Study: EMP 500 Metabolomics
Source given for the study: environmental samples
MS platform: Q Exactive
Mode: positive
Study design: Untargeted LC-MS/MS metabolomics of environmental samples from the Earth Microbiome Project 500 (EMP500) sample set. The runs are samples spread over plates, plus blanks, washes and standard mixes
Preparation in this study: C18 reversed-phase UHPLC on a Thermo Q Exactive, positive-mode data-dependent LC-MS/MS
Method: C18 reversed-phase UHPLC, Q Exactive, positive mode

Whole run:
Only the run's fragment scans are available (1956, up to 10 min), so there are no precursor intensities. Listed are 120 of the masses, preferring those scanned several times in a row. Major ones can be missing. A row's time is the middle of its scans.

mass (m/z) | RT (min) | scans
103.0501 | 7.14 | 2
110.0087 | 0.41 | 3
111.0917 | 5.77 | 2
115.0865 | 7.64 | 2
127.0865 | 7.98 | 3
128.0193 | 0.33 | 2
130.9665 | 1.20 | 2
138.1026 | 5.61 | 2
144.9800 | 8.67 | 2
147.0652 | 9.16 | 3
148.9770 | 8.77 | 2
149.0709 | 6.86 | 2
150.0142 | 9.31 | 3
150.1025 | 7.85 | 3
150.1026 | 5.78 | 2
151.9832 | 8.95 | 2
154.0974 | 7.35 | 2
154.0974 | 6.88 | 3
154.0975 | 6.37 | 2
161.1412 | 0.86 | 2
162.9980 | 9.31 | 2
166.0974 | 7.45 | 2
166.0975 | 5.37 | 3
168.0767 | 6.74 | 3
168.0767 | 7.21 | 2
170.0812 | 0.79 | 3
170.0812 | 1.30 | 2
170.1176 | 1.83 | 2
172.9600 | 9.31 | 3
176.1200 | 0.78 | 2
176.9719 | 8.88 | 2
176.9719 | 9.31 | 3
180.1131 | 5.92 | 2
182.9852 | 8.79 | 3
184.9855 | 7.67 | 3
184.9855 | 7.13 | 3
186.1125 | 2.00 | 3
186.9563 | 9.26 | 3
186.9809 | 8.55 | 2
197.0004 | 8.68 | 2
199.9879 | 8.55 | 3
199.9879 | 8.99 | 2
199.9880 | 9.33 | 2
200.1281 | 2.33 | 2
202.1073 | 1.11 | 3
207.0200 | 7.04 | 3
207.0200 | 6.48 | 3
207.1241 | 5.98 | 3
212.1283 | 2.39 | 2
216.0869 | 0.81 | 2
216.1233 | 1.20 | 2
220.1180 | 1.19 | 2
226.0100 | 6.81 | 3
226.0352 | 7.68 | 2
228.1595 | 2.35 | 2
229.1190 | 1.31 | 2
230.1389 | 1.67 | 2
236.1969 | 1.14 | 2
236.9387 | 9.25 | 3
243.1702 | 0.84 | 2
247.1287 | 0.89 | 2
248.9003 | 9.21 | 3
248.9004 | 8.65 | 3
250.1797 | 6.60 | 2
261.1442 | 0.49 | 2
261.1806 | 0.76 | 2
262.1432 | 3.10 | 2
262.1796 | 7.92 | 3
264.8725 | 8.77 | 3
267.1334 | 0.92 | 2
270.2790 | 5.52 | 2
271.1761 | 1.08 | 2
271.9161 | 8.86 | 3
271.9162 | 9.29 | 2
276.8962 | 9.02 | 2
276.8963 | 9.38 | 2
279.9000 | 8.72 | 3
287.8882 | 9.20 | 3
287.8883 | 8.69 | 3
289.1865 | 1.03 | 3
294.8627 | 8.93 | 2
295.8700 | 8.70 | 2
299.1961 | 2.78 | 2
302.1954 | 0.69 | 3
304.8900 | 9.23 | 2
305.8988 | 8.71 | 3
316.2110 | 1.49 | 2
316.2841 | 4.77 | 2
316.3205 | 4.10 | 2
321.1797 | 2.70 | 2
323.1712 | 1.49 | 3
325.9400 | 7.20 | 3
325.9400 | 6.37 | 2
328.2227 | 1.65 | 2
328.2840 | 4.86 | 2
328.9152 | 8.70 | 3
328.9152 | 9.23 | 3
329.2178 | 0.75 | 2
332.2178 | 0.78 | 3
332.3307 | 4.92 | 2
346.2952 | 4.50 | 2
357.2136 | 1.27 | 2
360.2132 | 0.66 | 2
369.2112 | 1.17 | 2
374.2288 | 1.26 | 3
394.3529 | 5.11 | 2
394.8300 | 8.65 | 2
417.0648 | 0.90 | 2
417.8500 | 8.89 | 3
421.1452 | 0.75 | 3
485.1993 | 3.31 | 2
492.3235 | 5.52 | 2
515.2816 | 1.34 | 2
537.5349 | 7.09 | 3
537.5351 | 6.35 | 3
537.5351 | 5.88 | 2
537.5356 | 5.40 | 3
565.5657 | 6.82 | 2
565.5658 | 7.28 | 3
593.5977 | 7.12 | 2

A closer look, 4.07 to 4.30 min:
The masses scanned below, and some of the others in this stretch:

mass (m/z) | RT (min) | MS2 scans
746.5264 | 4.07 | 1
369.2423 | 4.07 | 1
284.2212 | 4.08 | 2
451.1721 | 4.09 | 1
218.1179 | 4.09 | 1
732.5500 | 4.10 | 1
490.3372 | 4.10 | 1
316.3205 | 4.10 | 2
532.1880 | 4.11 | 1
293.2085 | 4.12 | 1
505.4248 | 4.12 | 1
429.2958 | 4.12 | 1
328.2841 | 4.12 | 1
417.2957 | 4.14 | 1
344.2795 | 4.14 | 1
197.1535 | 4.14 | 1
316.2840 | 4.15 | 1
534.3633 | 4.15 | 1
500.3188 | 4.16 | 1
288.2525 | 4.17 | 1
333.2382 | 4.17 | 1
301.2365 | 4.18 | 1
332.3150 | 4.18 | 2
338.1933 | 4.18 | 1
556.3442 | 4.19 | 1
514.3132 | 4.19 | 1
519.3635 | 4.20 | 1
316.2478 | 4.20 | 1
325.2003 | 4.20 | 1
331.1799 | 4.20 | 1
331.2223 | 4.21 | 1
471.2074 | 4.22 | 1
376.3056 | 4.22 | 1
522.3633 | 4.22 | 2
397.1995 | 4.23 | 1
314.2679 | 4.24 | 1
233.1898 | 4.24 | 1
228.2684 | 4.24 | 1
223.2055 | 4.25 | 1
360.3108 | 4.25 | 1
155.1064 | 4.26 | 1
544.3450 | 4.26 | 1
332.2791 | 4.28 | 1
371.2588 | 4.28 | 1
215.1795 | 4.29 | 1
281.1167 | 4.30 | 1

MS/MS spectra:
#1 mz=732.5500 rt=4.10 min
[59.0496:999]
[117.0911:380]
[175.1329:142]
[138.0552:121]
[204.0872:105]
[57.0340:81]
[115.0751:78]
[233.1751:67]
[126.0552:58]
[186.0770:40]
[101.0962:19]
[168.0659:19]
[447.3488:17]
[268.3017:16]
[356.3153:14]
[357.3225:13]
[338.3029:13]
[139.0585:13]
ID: [M+NH4]+ of C36H74O13: PPG (12), CC(O)COC(C)COC(C)COC(C)COC(C)COC(C)COC(C)COC(C)COC(C)COC(C)COC(C)COC(C)CO. Estimated probability 0.93.
Peaks: 233.1751 C12H25O4+ | 204.0872 C8H14NO5+ | 186.0770 C8H12NO4+ | 175.1329 C9H19O3+ | 117.0911 C6H13O2+ | 115.0751 C6H11O2+ | 59.0496 C3H7O+ | 57.0340 C3H5O+
Ranked candidates for C36H74O13 [M+NH4]+: PPG (12), CC(O)COC(C)COC(C)COC(C)COC(C)COC(C)COC(C)COC(C)COC(C)COC(C)COC(C)COC(C)CO: 0.93 | other: 0.07

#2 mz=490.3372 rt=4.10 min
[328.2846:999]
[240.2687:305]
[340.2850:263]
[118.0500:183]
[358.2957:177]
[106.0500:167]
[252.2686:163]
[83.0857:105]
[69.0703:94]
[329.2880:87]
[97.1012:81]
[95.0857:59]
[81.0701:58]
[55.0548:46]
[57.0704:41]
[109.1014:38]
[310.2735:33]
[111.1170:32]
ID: Tentative composition C25H48NO8+. Estimated probability 0.63.
Peaks: 358.2957 C20H40NO4+ | 340.2850 C20H38NO3+ | 328.2846 C19H38NO3+ | 252.2686 C17H34N+ | 240.2687 C16H34N+ | 118.0500 C4H8NO3+ | 106.0500 C3H8NO3+ | 97.1012 C7H13+ | 95.0857 C7H11+ | 83.0857 C6H11+ | 81.0701 C6H9+ | 69.0703 C5H9+ | 57.0704 C4H9+ | 55.0548 C4H7+

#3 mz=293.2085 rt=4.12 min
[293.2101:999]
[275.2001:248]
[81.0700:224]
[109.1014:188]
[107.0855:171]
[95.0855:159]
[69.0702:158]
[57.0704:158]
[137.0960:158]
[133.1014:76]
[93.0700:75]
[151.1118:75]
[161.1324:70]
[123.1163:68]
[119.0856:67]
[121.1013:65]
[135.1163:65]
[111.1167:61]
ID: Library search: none. No formula scored well. By mass alone: 123.1163 C9H15+, 111.1167 C8H15+, 109.1014 C8H13+, 95.0855 C7H11+, 93.0700 C7H9+, 81.0700 C6H9+, 69.0702 C5H9+, 57.0704 C4H9+.

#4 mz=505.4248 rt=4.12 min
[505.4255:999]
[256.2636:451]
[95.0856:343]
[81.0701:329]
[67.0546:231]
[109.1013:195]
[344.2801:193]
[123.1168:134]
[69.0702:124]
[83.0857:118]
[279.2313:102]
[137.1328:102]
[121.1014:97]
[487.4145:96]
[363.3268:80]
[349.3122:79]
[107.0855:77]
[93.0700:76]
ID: Composition C32H57O4+; not identified further. Estimated probability 0.99.
Peaks: 505.4255 precursor | 487.4145 C32H55O3+ (H2O lost) | 363.3268 C24H43O2+ | 349.3122 C23H41O2+ | 279.2313 C18H31O2+ | 137.1328 C10H17+ | 123.1168 C9H15+ | 121.1014 C9H13+ | 109.1013 C8H13+ | 107.0855 C8H11+ | 95.0856 C7H11+ | 93.0700 C7H9+ | 83.0857 C6H11+ | 81.0701 C6H9+ | 69.0702 C5H9+ | 67.0546 C5H7+

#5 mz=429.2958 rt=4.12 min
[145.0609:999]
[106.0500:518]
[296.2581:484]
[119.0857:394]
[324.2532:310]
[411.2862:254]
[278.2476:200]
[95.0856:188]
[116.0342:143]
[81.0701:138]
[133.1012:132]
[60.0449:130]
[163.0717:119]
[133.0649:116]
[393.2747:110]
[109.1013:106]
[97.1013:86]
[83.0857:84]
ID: Ion C22H41N2O6+, likely [M+H]+ of C22H40N2O6; structure open. Estimated probability 0.93. Likely class: Carboxylic acids and derivatives.
Peaks: 411.2862 C22H39N2O5+ (H2O lost) | 393.2747 C22H37N2O4+ (2 H2O lost) | 324.2532 C19H34NO3+ | 296.2581 C18H34NO2+ | 278.2476 C18H32NO+ | 163.0717 C5H11N2O4+ | 145.0609 C5H9N2O3+ | 133.1012 C10H13+ | 133.0649 C9H9O+ | 119.0857 C9H11+ | 116.0342 C4H6NO3+ | 109.1013 C8H13+ | 106.0500 C3H8NO3+ | 97.1013 C7H13+ | 95.0856 C7H11+ | 83.0857 C6H11+ | 81.0701 C6H9+ | 60.0449 C2H6NO+

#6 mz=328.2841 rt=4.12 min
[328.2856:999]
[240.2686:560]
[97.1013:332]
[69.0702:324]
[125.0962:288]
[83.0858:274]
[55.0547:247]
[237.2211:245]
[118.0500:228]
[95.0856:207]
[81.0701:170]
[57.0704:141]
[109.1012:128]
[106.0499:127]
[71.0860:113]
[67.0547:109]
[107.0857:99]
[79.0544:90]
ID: Composition C19H38NO3+; not identified further. Estimated probability 0.99.
Peaks: 328.2856 precursor | 240.2686 C16H34N+ (C3H4O3 lost) | 237.2211 C16H29O+ (C3H9NO2 lost) | 125.0962 C8H13O+ | 118.0500 C4H8NO3+ | 109.1012 C8H13+ | 107.0857 C8H11+ | 106.0499 C3H8NO3+ | 97.1013 C7H13+ | 95.0856 C7H11+ | 83.0858 C6H11+ | 81.0701 C6H9+ | 79.0544 C6H7+ | 71.0860 C5H11+ | 69.0702 C5H9+ | 67.0547 C5H7+ | 57.0704 C4H9+ | 55.0547 C4H7+

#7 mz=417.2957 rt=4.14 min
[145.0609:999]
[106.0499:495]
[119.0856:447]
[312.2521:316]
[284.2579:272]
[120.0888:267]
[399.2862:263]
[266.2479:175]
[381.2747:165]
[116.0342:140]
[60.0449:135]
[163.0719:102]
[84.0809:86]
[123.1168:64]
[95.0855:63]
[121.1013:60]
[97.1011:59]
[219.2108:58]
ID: Ion C21H41N2O6+, likely [M+H]+ of C21H40N2O6; structure open. Estimated probability 0.98. Likely class: Carboxylic acids and derivatives.
Peaks: 399.2862 C21H39N2O5+ (H2O lost) | 381.2747 C21H37N2O4+ (2 H2O lost) | 312.2521 C18H34NO3+ | 284.2579 C17H34NO2+ | 266.2479 C17H32NO+ | 219.2108 C16H27+ | 163.0719 C5H11N2O4+ | 145.0609 C5H9N2O3+ | 123.1168 C9H15+ | 121.1013 C9H13+ | 119.0856 C9H11+ | 116.0342 C4H6NO3+ | 106.0499 C3H8NO3+ | 97.1011 C7H13+ | 95.0855 C7H11+ | 84.0809 C5H10N+ | 60.0449 C2H6NO+
Ranked candidates for C21H40N2O6 [M+H]+: CCCCCCCCCCCCCC(O)CC(=O)NCC(=O)NC(CO)C(=O)O (in silico): 0.21 | CC(C)CCCCCCCCCCC(O)CC(=O)NCC(=O)NC(CO)C(=O)O (in silico): 0.03 | other: 0.76

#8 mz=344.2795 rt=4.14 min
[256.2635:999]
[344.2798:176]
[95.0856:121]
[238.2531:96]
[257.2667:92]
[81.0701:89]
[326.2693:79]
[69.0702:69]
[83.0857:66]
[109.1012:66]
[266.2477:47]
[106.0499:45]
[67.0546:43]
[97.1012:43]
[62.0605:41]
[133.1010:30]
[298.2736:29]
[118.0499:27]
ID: Composition C19H38NO4+; not identified further. Estimated probability 1.00.
Peaks: 344.2798 precursor | 326.2693 C19H36NO3+ (H2O lost) | 266.2477 C17H32NO+ (C2H6O3 lost) | 256.2635 C16H34NO+ (C3H4O3 lost) | 238.2531 C16H32N+ | 109.1012 C8H13+ | 106.0499 C3H8NO3+ | 97.1012 C7H13+ | 95.0856 C7H11+ | 83.0857 C6H11+ | 81.0701 C6H9+ | 69.0702 C5H9+ | 67.0546 C5H7+ | 62.0605 C2H8NO+

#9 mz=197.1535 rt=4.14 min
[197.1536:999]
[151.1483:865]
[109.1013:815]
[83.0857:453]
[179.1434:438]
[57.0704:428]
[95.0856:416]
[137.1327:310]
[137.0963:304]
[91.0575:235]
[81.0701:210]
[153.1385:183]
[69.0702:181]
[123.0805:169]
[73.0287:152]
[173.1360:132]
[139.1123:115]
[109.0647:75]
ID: Ion C12H21O2+, likely [M+H]+ of C12H20O2; structure open. Estimated probability 0.78.
Peaks: 197.1536 precursor | 179.1434 C12H19O+ (H2O lost) | 151.1483 C11H19+ (CH2O2 lost) | 139.1123 C9H15O+ (C3H6O lost) | 137.1327 C10H17+ (C2H4O2 lost) | 137.0963 C9H13O+ (C3H8O lost) | 123.0805 C8H11O+ (C4H10O lost) | 109.1013 C8H13+ (C4H8O2 lost) | 109.0647 C7H9O+ (C5H12O lost) | 95.0856 C7H11+ | 83.0857 C6H11+ | 81.0701 C6H9+ | 73.0287 C3H5O2+ | 69.0702 C5H9+ | 57.0704 C4H9+

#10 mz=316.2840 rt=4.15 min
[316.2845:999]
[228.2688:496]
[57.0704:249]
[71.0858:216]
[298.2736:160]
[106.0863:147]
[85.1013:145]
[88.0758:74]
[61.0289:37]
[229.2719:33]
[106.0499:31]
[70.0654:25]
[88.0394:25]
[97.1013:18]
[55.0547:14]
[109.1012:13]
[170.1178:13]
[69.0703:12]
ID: Composition C18H38NO3+; not identified further. Estimated probability 1.00.
Peaks: 316.2845 precursor | 298.2736 C18H36NO2+ (H2O lost) | 228.2688 C15H34N+ (C3H4O3 lost) | 106.0863 C4H12NO2+ | 106.0499 C3H8NO3+ | 88.0758 C4H10NO+ | 88.0394 C3H6NO2+ | 85.1013 C6H13+ | 71.0858 C5H11+ | 70.0654 C4H8N+ | 61.0289 C2H5O2+ | 57.0704 C4H9+

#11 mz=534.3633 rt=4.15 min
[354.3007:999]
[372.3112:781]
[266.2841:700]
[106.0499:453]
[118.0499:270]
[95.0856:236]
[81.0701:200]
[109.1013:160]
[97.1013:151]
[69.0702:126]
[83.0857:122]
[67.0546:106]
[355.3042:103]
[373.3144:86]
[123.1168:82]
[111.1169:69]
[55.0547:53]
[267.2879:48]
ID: Ion C27H52NO9+, likely [M+H]+ of C27H51NO9; structure open. Estimated probability 0.85.
Peaks: 372.3112 C21H42NO4+ | 354.3007 C21H40NO3+ | 266.2841 C18H36N+ | 123.1168 C9H15+ | 118.0499 C4H8NO3+ | 111.1169 C8H15+ | 109.1013 C8H13+ | 106.0499 C3H8NO3+ | 97.1013 C7H13+ | 95.0856 C7H11+ | 83.0857 C6H11+ | 81.0701 C6H9+ | 69.0702 C5H9+ | 67.0546 C5H7+ | 55.0547 C4H7+

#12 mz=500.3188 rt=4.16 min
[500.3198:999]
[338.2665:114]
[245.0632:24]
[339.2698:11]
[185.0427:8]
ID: Likely the lipid HexCer 18:0;O2 (C24H47NO8, [M+Na]+). Estimated probability 0.72.
Peaks: 500.3198 precursor | 338.2665 C18H37NNaO3+ | 245.0632 C8H14NaO7+ | 185.0427 C6H10NaO5+

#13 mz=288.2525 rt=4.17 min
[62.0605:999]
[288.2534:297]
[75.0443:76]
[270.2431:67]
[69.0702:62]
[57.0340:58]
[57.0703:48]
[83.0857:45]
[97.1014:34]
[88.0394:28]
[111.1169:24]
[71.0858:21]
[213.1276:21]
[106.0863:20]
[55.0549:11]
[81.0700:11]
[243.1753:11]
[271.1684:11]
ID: Ion C16H34NO3+, likely [M+H]+ of C16H33NO3; structure open. Estimated probability 0.97. Likely class: Organonitrogen compounds.
Peaks: 288.2534 precursor | 270.2431 C16H32NO2+ (H2O lost) | 83.0857 C6H11+ | 75.0443 C3H7O2+ | 69.0702 C5H9+ | 62.0605 C2H8NO+ | 57.0703 C4H9+ | 57.0340 C3H5O+
Ranked candidates for C16H33NO3 [M+H]+: 3-hydroxy-N-(2-hydroxyethyl)tetradecanamide, CCCCCCCCCCCC(O)CC(=O)NCCO (in silico): 0.17 | other: 0.83

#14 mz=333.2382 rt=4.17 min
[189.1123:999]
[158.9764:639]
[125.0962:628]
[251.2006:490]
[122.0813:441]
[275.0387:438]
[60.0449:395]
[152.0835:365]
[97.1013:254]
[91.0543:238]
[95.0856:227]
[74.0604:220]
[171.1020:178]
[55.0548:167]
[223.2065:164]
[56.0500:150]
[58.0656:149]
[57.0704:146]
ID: Tentative composition C19H34NaO3+. This ion alone may not settle the call.

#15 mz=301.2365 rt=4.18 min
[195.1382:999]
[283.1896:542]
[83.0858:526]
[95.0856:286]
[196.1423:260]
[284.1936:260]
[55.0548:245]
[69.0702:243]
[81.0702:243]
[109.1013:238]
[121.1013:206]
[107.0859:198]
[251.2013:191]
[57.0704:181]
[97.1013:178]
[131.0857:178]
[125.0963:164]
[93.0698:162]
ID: Tentative composition C17H33O4+. Estimated probability 0.83.
Peaks: 251.2013 C16H27O2+ | 131.0857 C10H11+ | 125.0963 C8H13O+ | 121.1013 C9H13+ | 109.1013 C8H13+ | 107.0859 C8H11+ | 97.1013 C7H13+ | 95.0856 C7H11+ | 93.0698 C7H9+ | 83.0858 C6H11+ | 81.0702 C6H9+ | 69.0702 C5H9+ | 57.0704 C4H9+ | 55.0548 C4H7+

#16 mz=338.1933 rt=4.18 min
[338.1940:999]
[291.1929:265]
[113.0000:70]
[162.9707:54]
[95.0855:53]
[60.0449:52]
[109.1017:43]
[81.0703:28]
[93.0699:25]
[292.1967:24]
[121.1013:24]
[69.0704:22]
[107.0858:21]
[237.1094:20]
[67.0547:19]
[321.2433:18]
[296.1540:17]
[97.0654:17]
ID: Tentative composition C16H29NNaO5+.

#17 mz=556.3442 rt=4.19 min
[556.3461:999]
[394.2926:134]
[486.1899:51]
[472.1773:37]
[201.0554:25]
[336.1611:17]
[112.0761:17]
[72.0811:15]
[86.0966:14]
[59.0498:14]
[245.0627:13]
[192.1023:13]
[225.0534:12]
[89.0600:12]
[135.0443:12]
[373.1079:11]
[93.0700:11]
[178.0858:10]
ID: Appears at about the same time as scan 11, and the two masses fit one molecule, C27H51NO9, as [M+H]+ there and [M+Na]+ here. The ion is then C27H51NNaO9+.
Peaks: 556.3461 precursor | 394.2926 C21H41NNaO4+ | 245.0627 C8H14NaO7+ | 201.0554 C12H9O3+ | 192.1023 C11H14NO2+ | 178.0858 C10H12NO2+ | 135.0443 C8H7O2+ | 112.0761 C6H10NO+ | 93.0700 C7H9+ | 89.0600 C4H9O2+ | 86.0966 C5H12N+ | 72.0811 C4H10N+ | 59.0498 C3H7O+

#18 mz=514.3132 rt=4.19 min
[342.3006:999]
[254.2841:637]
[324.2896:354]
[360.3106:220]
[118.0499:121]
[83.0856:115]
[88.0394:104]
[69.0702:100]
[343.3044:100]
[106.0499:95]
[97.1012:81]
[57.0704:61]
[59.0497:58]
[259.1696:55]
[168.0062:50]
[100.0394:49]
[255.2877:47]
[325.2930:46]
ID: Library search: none. Tentative formulas, best first: C28H45NNaO6+ 0.28; C25H44N3O8+ 0.20. By mass alone: 118.0499 C4H8NO3+, 106.0499 C3H8NO3+, 97.1012 C7H13+, 88.0394 C3H6NO2+, 83.0856 C6H11+, 69.0702 C5H9+, 59.0497 C3H7O+, 57.0704 C4H9+.

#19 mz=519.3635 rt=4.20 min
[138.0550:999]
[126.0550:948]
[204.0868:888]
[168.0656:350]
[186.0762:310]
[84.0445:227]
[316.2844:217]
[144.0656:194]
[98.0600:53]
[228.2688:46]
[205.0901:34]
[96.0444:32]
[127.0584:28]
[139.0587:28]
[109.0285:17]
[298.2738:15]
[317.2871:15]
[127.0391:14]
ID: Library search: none. No formula scored well. Losses from the precursor: C8H13NO5 to 316.2844. By mass alone: 144.0656 C6H10NO3+, 126.0550 C6H8NO2+, 84.0445 C4H6NO+.

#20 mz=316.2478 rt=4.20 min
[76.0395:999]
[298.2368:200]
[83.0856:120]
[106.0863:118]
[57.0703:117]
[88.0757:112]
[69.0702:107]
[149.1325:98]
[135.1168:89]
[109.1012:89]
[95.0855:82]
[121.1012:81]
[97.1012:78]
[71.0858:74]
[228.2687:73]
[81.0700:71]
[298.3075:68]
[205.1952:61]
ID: Level 3: related to the [M+H]+ ion of 3-hydroxylauroyl glycine, CCCCCCCCCC(O)CC(=O)NCC(=O)O, with +C3H6 (+42.0470 Da). Formula C17H33NO4, [M+H]+. Most simply C3H6 more (longer chain), position undetermined.
Peaks: 298.2368 C17H32NO3+ (H2O lost) | 205.1952 C15H25+ | 149.1325 C11H17+ | 135.1168 C10H15+ | 121.1012 C9H13+ | 109.1012 C8H13+ | 106.0863 C4H12NO2+ | 97.1012 C7H13+ | 95.0855 C7H11+ | 88.0757 C4H10NO+ | 83.0856 C6H11+ | 81.0700 C6H9+ | 76.0395 C2H6NO2+ | 71.0858 C5H11+ | 69.0702 C5H9+ | 57.0703 C4H9+

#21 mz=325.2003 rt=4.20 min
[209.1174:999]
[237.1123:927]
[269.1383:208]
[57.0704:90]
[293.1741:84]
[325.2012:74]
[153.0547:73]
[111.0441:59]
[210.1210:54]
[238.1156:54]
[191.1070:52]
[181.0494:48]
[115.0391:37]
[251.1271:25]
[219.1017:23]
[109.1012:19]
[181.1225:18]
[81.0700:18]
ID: Ion C18H29O5+, likely [M+H]+ of C18H28O5; structure open. Estimated probability 0.83.
Peaks: 325.2012 precursor | 293.1741 C17H25O4+ (CH4O lost) | 269.1383 C14H21O5+ (C4H8 lost) | 237.1123 C13H17O4+ (C5H12O lost) | 209.1174 C12H17O3+ | 191.1070 C12H15O2+ | 181.0494 C9H9O4+ | 153.0547 C8H9O3+ | 111.0441 C6H7O2+ | 57.0704 C4H9+

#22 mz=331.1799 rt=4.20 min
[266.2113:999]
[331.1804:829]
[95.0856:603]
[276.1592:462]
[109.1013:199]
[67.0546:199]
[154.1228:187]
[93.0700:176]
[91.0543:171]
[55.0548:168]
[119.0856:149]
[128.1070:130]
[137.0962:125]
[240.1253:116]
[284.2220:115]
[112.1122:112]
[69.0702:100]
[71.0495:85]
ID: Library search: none. No formula scored well. By mass alone: 154.1228 C9H16NO+, 137.0962 C9H13O+, 119.0856 C9H11+, 112.1122 C7H14N+, 109.1013 C8H13+, 95.0856 C7H11+, 93.0700 C7H9+, 91.0543 C7H7+, 71.0495 C4H7O+, 69.0702 C5H9+, 67.0546 C5H7+, 55.0548 C4H7+.

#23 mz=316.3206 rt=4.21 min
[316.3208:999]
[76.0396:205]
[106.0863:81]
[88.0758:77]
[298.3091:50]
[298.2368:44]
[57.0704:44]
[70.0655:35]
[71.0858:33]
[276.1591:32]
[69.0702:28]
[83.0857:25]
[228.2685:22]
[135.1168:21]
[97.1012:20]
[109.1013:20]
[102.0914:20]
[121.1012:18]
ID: Tentative composition C19H42NO2+. Estimated probability 0.86.
Peaks: 316.3208 precursor | 228.2685 C15H34N+ (C4H8O2 lost) | 135.1168 C10H15+ | 121.1012 C9H13+ | 109.1013 C8H13+ | 106.0863 C4H12NO2+ | 102.0914 C5H12NO+ | 97.1012 C7H13+ | 88.0758 C4H10NO+ | 83.0857 C6H11+ | 76.0396 C2H6NO2+ | 71.0858 C5H11+ | 70.0655 C4H8N+ | 69.0702 C5H9+ | 57.0704 C4H9+

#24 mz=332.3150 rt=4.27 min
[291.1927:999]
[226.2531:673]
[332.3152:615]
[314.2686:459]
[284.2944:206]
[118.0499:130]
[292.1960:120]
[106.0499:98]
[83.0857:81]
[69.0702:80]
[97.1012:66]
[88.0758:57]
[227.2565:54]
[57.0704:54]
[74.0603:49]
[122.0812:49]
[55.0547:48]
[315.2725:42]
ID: Tentative composition C19H42NO3+. A better scan would help confirm this.

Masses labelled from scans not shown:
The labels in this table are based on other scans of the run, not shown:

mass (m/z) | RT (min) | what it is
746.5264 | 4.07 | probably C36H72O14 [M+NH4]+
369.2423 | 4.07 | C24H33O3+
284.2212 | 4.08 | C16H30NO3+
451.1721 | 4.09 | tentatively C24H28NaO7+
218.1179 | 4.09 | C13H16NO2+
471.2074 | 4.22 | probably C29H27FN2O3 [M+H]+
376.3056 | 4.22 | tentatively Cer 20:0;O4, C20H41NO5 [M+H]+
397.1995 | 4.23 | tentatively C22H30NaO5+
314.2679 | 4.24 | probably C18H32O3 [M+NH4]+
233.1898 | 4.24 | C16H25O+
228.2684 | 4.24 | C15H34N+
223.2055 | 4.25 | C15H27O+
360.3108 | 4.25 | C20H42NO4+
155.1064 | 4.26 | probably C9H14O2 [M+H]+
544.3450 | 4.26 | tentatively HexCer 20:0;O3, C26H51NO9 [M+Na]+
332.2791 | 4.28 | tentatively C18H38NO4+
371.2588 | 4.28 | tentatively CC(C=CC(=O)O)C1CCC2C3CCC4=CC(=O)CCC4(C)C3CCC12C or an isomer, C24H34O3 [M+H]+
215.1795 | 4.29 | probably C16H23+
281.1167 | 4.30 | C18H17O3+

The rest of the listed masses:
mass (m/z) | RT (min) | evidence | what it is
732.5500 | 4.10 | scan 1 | PPG (12), C36H74O13 [M+NH4]+, usually a lab contaminant
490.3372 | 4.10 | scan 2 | tentatively C25H48NO8+
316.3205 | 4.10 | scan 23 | tentatively C19H42NO2+
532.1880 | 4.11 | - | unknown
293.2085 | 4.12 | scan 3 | unknown
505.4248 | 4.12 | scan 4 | C32H57O4+
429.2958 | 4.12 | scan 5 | probably C22H40N2O6 [M+H]+
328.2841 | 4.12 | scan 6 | C19H38NO3+
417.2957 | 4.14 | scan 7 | probably C21H40N2O6 [M+H]+
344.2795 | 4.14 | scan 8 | C19H38NO4+
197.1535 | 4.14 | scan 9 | probably C12H20O2 [M+H]+
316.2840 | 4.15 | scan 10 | C18H38NO3+
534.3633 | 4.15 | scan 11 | probably C27H51NO9 [M+H]+
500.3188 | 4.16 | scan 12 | likely HexCer 18:0;O2, C24H47NO8 [M+Na]+
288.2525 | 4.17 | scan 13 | probably C16H33NO3 [M+H]+
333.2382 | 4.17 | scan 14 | tentatively C19H34NaO3+
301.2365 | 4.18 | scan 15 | tentatively C17H33O4+
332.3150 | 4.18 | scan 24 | tentatively C19H42NO3+
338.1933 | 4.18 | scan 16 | tentatively C16H29NNaO5+
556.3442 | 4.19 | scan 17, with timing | probably [M+Na]+ of the molecule that gives 534.3633 (C27H51NO9)
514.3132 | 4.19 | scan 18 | unknown
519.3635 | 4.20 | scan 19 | unknown
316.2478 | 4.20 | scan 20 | probably C17H33NO4 [M+H]+
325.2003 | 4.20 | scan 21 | probably C18H28O5 [M+H]+
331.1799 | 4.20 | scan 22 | unknown
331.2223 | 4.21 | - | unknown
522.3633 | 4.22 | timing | probably [M+H]+ of the molecule that gives 544.3450 (tentatively HexCer 20:0;O3)

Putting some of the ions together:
- At 4.15 min, 2 masses probably come from one molecule, C27H51NO9: 534.3633 [M+H]+ and 556.3442 [M+Na]+.
- At 4.26 min, 2 masses probably come from one molecule, tentatively HexCer 20:0;O3 (C26H51NO9): 544.3450 [M+Na]+ and 522.3633 [M+H]+.